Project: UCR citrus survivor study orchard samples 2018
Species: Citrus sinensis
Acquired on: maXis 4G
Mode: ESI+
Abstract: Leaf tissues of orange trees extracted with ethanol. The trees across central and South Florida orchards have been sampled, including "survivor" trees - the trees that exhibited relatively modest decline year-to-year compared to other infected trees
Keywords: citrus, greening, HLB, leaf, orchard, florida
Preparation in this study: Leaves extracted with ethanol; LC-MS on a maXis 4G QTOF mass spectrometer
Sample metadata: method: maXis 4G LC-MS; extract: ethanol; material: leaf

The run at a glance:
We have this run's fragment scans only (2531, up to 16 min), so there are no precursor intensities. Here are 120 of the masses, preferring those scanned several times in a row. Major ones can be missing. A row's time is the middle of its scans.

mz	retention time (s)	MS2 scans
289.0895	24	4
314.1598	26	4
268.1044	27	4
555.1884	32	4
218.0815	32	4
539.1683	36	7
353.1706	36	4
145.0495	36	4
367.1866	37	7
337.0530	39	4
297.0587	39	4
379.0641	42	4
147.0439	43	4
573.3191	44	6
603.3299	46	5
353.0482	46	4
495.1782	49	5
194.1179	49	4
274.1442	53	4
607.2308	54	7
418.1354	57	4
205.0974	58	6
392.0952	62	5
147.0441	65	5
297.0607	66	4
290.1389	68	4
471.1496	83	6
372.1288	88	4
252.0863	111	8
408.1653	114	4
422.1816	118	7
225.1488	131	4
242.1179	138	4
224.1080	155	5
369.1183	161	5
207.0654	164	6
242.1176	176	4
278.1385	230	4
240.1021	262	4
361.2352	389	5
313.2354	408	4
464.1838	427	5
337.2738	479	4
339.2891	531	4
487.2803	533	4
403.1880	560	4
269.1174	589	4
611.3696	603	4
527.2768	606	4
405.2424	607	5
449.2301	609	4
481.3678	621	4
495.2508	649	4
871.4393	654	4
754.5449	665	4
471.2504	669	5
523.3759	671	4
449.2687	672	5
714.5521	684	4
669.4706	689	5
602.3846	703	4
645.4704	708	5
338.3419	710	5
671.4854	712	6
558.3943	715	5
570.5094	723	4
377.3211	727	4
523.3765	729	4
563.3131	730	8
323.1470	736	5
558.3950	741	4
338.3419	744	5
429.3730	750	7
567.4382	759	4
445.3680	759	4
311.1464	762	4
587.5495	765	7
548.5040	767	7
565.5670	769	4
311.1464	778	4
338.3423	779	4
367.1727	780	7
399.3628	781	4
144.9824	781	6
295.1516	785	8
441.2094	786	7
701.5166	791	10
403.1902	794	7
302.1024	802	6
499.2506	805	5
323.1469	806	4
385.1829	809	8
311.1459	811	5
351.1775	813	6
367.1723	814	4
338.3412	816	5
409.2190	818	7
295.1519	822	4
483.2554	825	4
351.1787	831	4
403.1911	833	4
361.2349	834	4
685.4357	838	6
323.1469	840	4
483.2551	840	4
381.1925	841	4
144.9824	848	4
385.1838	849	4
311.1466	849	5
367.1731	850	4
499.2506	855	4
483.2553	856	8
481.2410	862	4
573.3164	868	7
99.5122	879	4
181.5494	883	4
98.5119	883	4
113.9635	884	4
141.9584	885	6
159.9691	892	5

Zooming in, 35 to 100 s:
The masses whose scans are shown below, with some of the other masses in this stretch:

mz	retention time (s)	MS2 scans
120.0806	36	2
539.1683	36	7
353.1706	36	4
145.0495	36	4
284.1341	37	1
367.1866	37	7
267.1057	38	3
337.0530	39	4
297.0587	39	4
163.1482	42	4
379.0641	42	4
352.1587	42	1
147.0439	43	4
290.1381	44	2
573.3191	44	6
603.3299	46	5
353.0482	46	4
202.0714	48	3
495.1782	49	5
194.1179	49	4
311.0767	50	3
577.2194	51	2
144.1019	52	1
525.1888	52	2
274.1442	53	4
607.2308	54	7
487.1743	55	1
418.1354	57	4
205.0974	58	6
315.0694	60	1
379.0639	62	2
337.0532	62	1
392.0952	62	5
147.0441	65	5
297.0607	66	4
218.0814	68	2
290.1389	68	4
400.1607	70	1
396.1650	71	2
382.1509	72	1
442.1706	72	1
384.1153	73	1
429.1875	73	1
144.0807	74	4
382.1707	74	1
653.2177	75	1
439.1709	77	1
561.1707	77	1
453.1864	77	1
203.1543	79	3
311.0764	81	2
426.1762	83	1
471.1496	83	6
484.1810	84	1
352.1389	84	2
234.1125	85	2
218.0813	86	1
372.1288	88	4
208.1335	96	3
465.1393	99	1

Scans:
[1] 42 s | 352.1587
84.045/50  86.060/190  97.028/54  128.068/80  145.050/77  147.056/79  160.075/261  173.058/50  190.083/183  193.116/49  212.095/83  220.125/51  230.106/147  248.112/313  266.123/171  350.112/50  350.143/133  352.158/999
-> By mass alone: 86.060 C4H8NO+, 84.045 C4H6NO+. Possible markers: 84.045 (glutamate or glutamine fragment).

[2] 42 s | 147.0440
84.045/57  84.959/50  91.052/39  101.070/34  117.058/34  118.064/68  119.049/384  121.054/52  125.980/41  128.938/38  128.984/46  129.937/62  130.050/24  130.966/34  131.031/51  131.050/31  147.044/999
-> Composition C9H7O2+; not identified further.

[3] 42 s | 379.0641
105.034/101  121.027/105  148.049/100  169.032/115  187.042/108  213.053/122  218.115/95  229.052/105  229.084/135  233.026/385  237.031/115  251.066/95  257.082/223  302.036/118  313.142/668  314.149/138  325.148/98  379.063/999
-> Best ion formula, uncertain: C15H21Cl2N2O3S+. This scan alone may not settle the call.

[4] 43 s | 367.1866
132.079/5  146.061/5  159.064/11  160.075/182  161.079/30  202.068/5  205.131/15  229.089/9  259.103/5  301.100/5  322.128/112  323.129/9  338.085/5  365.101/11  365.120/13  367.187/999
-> Likely formula C18H26N2O6 ([M+H]+, ion C18H27N2O6+). This scan alone may not settle the call. (p = 0.74).
Peak assignments:
367.187 C18H27N2O6+ (precursor)
322.128 C16H20NO6+ (C2H7N lost)
160.075 C10H10NO+
159.064 C7H11O4+
Candidates for C18H26N2O6 [M+H]+, with the chance of each:
CN(C)CCc1c[nH]c2ccc(OC3OC(CO)C(O)C(O)C3O)cc12, p=14%
COc1ccc2c(c1)c(CN(C)C)cn2C1OC(CO)C(O)C(O)C1O (in silico), p=3%
CN(C)CCc1c[nH]c2cccc(OC3(CO)OC(CO)C(O)C3O)c12, p=3%
something else, p=80%

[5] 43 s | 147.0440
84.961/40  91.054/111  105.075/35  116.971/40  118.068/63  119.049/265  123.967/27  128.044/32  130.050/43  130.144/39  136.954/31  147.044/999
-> Composition C9H7O2+; not identified further. This scan alone may not settle the call. (p = 0.96).
Peak assignments:
147.044 C9H7O2+ (precursor)
119.049 C8H7O+ (CO lost)
91.054 C7H7+ (C2O2 lost)

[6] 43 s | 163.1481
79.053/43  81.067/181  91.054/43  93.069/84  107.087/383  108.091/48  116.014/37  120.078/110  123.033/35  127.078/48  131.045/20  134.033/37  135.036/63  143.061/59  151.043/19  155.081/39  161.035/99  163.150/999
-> By mass alone: 93.069 C7H9+, 91.054 C7H7+, 79.053 C6H7+.

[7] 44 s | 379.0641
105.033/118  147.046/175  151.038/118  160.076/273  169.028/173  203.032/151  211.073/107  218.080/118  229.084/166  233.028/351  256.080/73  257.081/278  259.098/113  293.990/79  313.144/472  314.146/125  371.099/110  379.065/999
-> Best ion formula, uncertain: C15H21Cl2N2O3S+. This scan alone may not settle the call.

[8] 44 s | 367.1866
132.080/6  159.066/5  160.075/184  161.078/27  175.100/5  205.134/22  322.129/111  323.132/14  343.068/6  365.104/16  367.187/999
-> Tentatively CN(C)CCc1c[nH]c2ccc(OC3OC(CO)C(O)C(O)C3O)cc12 or a related isomer (C18H26N2O6, [M+H]+). (p = 0.54).
Peak assignments:
367.187 C18H27N2O6+ (precursor)
322.129 C16H20NO6+ (C2H7N lost)
205.134 C12H17N2O+
160.075 C10H10NO+

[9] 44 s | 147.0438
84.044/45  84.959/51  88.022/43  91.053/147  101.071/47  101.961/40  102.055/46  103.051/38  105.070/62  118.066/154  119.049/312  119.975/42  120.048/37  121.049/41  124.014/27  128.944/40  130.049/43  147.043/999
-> Composition C9H7O2+; not identified further. This scan alone may not settle the call.

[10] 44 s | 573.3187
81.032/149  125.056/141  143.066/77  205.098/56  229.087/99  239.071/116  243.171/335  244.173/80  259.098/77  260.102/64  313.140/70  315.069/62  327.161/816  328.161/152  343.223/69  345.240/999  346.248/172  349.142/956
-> Best ion formula, uncertain: C34H46NaO6+. (p = 0.57).
Peak assignments:
343.223 C20H32NaO3+
327.161 C20H23O4+
313.140 C17H22NaO4+
259.098 C15H15O4+
243.171 C15H24NaO+
239.071 C15H11O3+
229.087 C14H13O3+

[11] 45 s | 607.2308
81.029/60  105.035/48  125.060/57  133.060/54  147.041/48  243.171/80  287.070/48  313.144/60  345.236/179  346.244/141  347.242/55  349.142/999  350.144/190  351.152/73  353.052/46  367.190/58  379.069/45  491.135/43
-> Likely formula C35H36O8 ([M+Na]+, ion C35H36NaO8+). This scan alone may not settle the call. (p = 0.78).
Peak assignments:
313.144 C19H21O4+
287.070 C19H11O3+
243.171 C15H24NaO+
147.041 C7H8NaO2+
125.060 C7H9O2+

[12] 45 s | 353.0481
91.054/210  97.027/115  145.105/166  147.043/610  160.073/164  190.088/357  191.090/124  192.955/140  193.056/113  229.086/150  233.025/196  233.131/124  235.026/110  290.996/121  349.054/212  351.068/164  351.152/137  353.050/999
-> By mass alone: 91.054 C7H7+. Possible markers: 91.054 (benzyl or tropylium).

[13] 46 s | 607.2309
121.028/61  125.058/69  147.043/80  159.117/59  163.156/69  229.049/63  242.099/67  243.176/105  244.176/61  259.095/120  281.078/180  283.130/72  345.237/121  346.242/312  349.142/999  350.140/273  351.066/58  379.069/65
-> Likely formula C35H36O8 ([M+Na]+, ion C35H36NaO8+). This scan alone may not settle the call. (p = 0.77).
Peak assignments:
283.130 C16H20NaO3+
281.078 C15H14NaO4+
243.176 C17H23O+
229.049 C13H9O4+
159.117 C12H15+
147.043 C9H7O2+
125.058 C5H10NaO2+
121.028 C7H5O2+

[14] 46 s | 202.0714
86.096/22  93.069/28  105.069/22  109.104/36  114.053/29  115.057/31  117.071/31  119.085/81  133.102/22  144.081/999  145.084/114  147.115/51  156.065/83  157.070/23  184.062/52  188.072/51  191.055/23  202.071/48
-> Best ion formula, uncertain: C8H12NO5+. This scan alone may not settle the call. Much of the strong signal is not assigned to this ion.

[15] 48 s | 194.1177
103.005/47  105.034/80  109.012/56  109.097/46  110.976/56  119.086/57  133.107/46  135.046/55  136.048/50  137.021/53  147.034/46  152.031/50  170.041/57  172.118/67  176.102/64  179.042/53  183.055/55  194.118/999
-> Composition C11H16NO2+; not identified further.

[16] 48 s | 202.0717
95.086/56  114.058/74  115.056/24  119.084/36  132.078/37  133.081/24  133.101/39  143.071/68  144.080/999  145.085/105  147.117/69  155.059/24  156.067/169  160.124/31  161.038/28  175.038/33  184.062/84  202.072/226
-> Best ion formula, uncertain: C8H12NO5+. This scan alone may not settle the call. Much of the strong signal is not assigned to this ion.

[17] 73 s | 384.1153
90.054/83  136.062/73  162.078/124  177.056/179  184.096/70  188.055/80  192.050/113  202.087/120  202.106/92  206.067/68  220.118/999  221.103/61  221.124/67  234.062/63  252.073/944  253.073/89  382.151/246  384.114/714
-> Composition C14H18N5O8+; not identified further. (p = 0.91).
Peak assignments:
384.114 C14H18N5O8+ (precursor)
252.073 C9H10N5O4+
202.087 C12H12NO2+
188.055 C7H10NO5+
162.078 C7H8N5+
136.062 C5H6N5+
90.054 C3H8NO2+

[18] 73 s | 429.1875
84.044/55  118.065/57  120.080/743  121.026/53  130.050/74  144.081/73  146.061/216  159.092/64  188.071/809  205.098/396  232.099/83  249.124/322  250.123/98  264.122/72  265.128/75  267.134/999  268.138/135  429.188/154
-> Precursor loses C6H10O5 to 267.134, C6H12O6 to 249.124. By mass alone: 144.081 C10H10N+, 130.050 C5H8NO3+, 120.080 C8H10N+, 118.065 C8H8N+, 84.044 C4H6NO+. Possible markers: 120.080 (phenylalanine immonium). Candidate ion formulas, none certain: C19H29N2O9+, score 0.15.

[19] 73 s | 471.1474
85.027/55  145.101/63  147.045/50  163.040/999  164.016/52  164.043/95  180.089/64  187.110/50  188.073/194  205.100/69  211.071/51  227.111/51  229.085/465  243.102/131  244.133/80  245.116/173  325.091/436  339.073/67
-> Likely formula C21H26O12 ([M+H]+, ion C21H27O12+). (p = 0.78).
Peak assignments:
339.073 C15H15O9+
325.091 C15H17O8+
245.116 C15H17O3+
243.102 C15H15O3+
229.085 C14H13O3+
227.111 C8H19O7+
205.100 C16H13+
163.040 C9H7O3+
147.045 C9H7O2+
145.101 C11H13+
Candidates for C21H26O12 [M+H]+, with the chance of each:
CC1OC(OCC2OC(Oc3ccc4ccc(=O)oc4c3)C(O)C(O)C2O)C(O)C(O)C1O, p=52%
CC1OC(OC2C(Oc3ccc4ccc(=O)oc4c3)OC(CO)C(O)C2O)C(O)C(O)C1O, p=8%
something else, p=40%

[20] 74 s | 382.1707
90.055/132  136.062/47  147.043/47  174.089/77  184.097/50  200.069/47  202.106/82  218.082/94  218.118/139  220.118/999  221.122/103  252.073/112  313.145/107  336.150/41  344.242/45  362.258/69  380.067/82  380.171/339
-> Tentatively CC(C)(COC1OC(CO)C(O)C(O)C1O)C(O)C(=O)NCCC(=O)O or a related isomer (C15H27NO10, [M+H]+). (p = 0.56).
Peak assignments:
220.118 C9H18NO5+
218.118 C13H16NO2+
218.082 C12H12NO3+
202.106 C9H16NO4+
184.097 C9H14NO3+
90.055 C3H8NO2+
Candidates for C15H27NO10 [M+H]+, with the chance of each:
CC(C)(COC1OC(CO)C(O)C(O)C1O)C(O)C(=O)NCCC(=O)O, p=18%
something else, p=82%

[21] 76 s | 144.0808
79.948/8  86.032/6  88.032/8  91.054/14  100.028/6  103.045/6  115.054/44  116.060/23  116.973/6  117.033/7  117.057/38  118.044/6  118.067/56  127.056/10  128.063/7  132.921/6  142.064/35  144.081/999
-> Composition C10H10N+; not identified further. This scan alone may not settle the call.

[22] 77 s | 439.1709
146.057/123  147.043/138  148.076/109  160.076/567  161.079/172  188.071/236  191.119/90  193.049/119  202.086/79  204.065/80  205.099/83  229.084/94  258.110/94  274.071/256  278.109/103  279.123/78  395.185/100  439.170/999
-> Likely formula C20H26N2O9 ([M+H]+, ion C20H27N2O9+). This scan alone may not settle the call. (p = 0.83).
Peak assignments:
439.170 C20H27N2O9+ (precursor)
279.123 C15H19O5+
274.071 C14H12NO5+
258.110 C12H18O6+•
204.065 C11H10NO3+
202.086 C12H12NO2+
193.049 C10H9O4+
188.071 C11H10NO2+
160.076 C10H10NO+
148.076 C9H10NO+
147.043 C9H7O2+
Candidates for C20H26N2O9 [M+H]+, with the chance of each:
CNCCc1c[nH]c2ccc(OC3OC(COC(=O)CC(=O)O)C(O)C(O)C3O)cc12 (in silico), p=10%
something else, p=90%

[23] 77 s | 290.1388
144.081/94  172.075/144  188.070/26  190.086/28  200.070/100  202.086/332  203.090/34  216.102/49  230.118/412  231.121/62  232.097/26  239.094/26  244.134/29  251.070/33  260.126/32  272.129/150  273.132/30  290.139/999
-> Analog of Dubinidine (COc1c2c(nc3ccccc13)OC(C(C)(O)CO)C2); mass difference +14.0157, +CH2. Likely C16H19NO4, observed as [M+H]+. Probably one more CH2 (methylated form or homolog); the site is not known. Treat the relationship as a lead only.
Peak assignments:
290.139 C16H20NO4+ (precursor)
272.129 C16H18NO3+ (H2O lost)
244.134 C15H18NO2+ (CH2O2 lost)
232.097 C13H14NO3+ (C3H6O lost)
230.118 C14H16NO2+ (C2H4O2 lost)
216.102 C13H14NO2+ (C3H6O2 lost)
202.086 C12H12NO2+ (C4H8O2 lost)
200.070 C12H10NO2+ (C4H10O2 lost)
190.086 C11H12NO2+
188.070 C11H10NO2+
172.075 C11H10NO+
144.081 C10H10N+

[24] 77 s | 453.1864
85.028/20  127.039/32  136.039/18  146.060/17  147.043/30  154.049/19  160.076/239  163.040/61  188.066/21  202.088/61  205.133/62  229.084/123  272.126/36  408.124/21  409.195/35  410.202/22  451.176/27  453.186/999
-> Likely formula C21H28N2O9 ([M+H]+, ion C21H29N2O9+). This scan alone may not settle the call. (p = 0.90).
Peak assignments:
453.186 C21H29N2O9+ (precursor)
409.195 C20H29N2O7+ (CO2 lost)
272.126 C13H20O6+•
229.084 C14H13O3+
205.133 C12H17N2O+
160.076 C10H10NO+
154.049 C7H8NO3+
147.043 C9H7O2+
146.060 C9H8NO+
136.039 C7H6NO2+
127.039 C6H7O3+
85.028 C4H5O2+
Candidates for C21H28N2O9 [M+H]+, with the chance of each:
CN(C)CCc1c[nH]c2ccc(OC3OC(COC(=O)CC(=O)O)C(O)C(O)C3O)cc12 (in silico), p=10%
CN(C)CCc1c[nH]c2cccc(OC3OC(COC(=O)CC(=O)O)C(O)C(O)C3O)c12 (in silico), p=5%
something else, p=85%

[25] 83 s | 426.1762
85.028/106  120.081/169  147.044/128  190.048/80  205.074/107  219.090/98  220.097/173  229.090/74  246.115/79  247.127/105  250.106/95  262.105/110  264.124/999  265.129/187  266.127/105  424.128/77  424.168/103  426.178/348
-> Best ion formula, uncertain: C20H28NO9+. This scan alone may not settle the call. (p = 0.83).
Peak assignments:
426.178 C20H28NO9+ (precursor)
264.124 C14H18NO4+
250.106 C13H16NO4+
220.097 C12H14NO3+
205.074 C11H11NO3+•
147.044 C9H7O2+
120.081 C8H10N+
85.028 C4H5O2+

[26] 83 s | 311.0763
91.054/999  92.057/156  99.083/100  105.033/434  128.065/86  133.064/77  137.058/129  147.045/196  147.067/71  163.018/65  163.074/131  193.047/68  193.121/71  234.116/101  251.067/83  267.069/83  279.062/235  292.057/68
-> Best ion formula, uncertain: C14H15O8+. (p = 0.60).
Peak assignments:
147.045 C9H7O2+
133.064 C9H9O+
105.033 C7H5O+
91.054 C7H7+

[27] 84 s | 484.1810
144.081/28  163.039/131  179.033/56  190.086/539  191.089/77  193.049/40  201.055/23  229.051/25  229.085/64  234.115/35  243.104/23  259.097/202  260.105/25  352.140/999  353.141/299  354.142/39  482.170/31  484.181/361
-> Best ion formula, uncertain: C22H30NO11+. This scan alone may not settle the call. (p = 0.78).
Peak assignments:
484.181 C22H30NO11+ (precursor)
352.140 C17H22NO7+
259.097 C15H15O4+
229.085 C14H13O3+
190.086 C11H12NO2+
179.033 C9H7O4+
163.039 C9H7O3+

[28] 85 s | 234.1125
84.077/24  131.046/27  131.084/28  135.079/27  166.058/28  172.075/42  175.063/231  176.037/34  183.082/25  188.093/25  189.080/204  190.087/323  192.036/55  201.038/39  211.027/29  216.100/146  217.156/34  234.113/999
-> Likely formula C13H15NO3 ([M+H]+, ion C13H16NO3+). (p = 0.83).
Peak assignments:
234.113 C13H16NO3+ (precursor)
190.087 C11H12NO2+ (C2H4O lost)
189.080 C11H11NO2+•
175.063 C10H9NO2+•
172.075 C11H10NO+ (C2H6O2 lost)

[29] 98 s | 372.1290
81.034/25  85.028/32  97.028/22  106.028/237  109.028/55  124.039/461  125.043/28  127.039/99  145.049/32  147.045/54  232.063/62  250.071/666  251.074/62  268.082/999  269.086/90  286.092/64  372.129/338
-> Likely formula C16H21NO9 ([M+H]+, ion C16H22NO9+). (p = 0.99).
Peak assignments:
372.129 C16H22NO9+ (precursor)
286.092 C12H16NO7+ (C4H6O2 lost)
268.082 C12H14NO6+
250.071 C12H12NO5+
127.039 C6H7O3+
124.039 C6H6NO2+
109.028 C6H5O2+
106.028 C6H4NO+
Candidates for C16H21NO9 [M+H]+, with the chance of each:
CC(C)(OC1OC(COC(=O)c2cccnc2)C(O)C(O)C1O)C(=O)O (in silico), p=13%
something else, p=87%

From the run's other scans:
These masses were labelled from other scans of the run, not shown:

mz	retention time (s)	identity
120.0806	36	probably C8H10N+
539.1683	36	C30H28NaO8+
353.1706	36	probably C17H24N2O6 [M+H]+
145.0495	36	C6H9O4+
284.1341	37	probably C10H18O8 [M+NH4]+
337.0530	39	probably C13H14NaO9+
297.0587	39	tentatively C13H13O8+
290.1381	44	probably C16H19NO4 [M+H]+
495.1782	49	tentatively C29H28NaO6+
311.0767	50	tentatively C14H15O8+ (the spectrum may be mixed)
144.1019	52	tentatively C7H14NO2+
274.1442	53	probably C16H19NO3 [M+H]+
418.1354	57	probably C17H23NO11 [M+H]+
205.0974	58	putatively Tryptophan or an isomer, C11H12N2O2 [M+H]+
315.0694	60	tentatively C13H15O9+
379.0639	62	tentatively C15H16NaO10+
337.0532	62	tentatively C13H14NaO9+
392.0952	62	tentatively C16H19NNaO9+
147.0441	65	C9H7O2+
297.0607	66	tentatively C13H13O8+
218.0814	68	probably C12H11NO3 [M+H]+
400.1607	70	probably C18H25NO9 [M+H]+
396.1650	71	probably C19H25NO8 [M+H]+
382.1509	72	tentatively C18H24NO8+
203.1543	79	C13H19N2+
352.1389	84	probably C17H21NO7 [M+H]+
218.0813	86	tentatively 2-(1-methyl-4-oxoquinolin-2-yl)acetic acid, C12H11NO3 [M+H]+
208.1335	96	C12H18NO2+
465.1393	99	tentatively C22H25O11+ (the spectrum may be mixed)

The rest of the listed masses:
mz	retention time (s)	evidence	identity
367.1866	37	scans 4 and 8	tentatively CN(C)CCc1c[nH]c2ccc(OC3OC(CO)C(O)C(O)C3O)cc12 or an isomer, C18H26N2O6 [M+H]+
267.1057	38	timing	probably [M+H]+ of the molecule that gives 284.1341 (C10H18O8)
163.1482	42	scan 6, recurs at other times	no label (perhaps background, or a peak's tail)
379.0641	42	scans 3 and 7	tentatively C15H21Cl2N2O3S+
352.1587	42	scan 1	no label
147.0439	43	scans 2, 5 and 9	probably C9H7O2+
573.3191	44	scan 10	tentatively C34H46NaO6+
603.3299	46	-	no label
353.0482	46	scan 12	no label
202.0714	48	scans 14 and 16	tentatively C8H12NO5+ (the spectrum may be mixed)
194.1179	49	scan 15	probably C11H16NO2+
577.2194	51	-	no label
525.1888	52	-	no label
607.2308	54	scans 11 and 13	probably C35H36O8 [M+Na]+
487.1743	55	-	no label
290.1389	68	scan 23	probably C16H19NO4 [M+H]+
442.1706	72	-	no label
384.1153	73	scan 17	C14H18N5O8+
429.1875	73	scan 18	no label
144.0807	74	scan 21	probably C10H10N+
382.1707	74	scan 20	tentatively CC(C)(COC1OC(CO)C(O)C(O)C1O)C(O)C(=O)NCCC(=O)O or an isomer, C15H27NO10 [M+H]+
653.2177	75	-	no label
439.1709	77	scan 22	probably C20H26N2O9 [M+H]+
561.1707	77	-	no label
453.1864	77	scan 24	probably C21H28N2O9 [M+H]+
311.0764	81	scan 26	tentatively C14H15O8+
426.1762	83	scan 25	tentatively C20H28NO9+
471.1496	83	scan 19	probably C21H26O12 [M+H]+
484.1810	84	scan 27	tentatively C22H30NO11+
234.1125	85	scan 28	probably C13H15NO3 [M+H]+
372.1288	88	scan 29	probably C16H21NO9 [M+H]+

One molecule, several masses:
- At 37 s, 2 masses probably come from one molecule, C10H18O8: 284.1341 [M+NH4]+ and 267.1057 [M+H]+.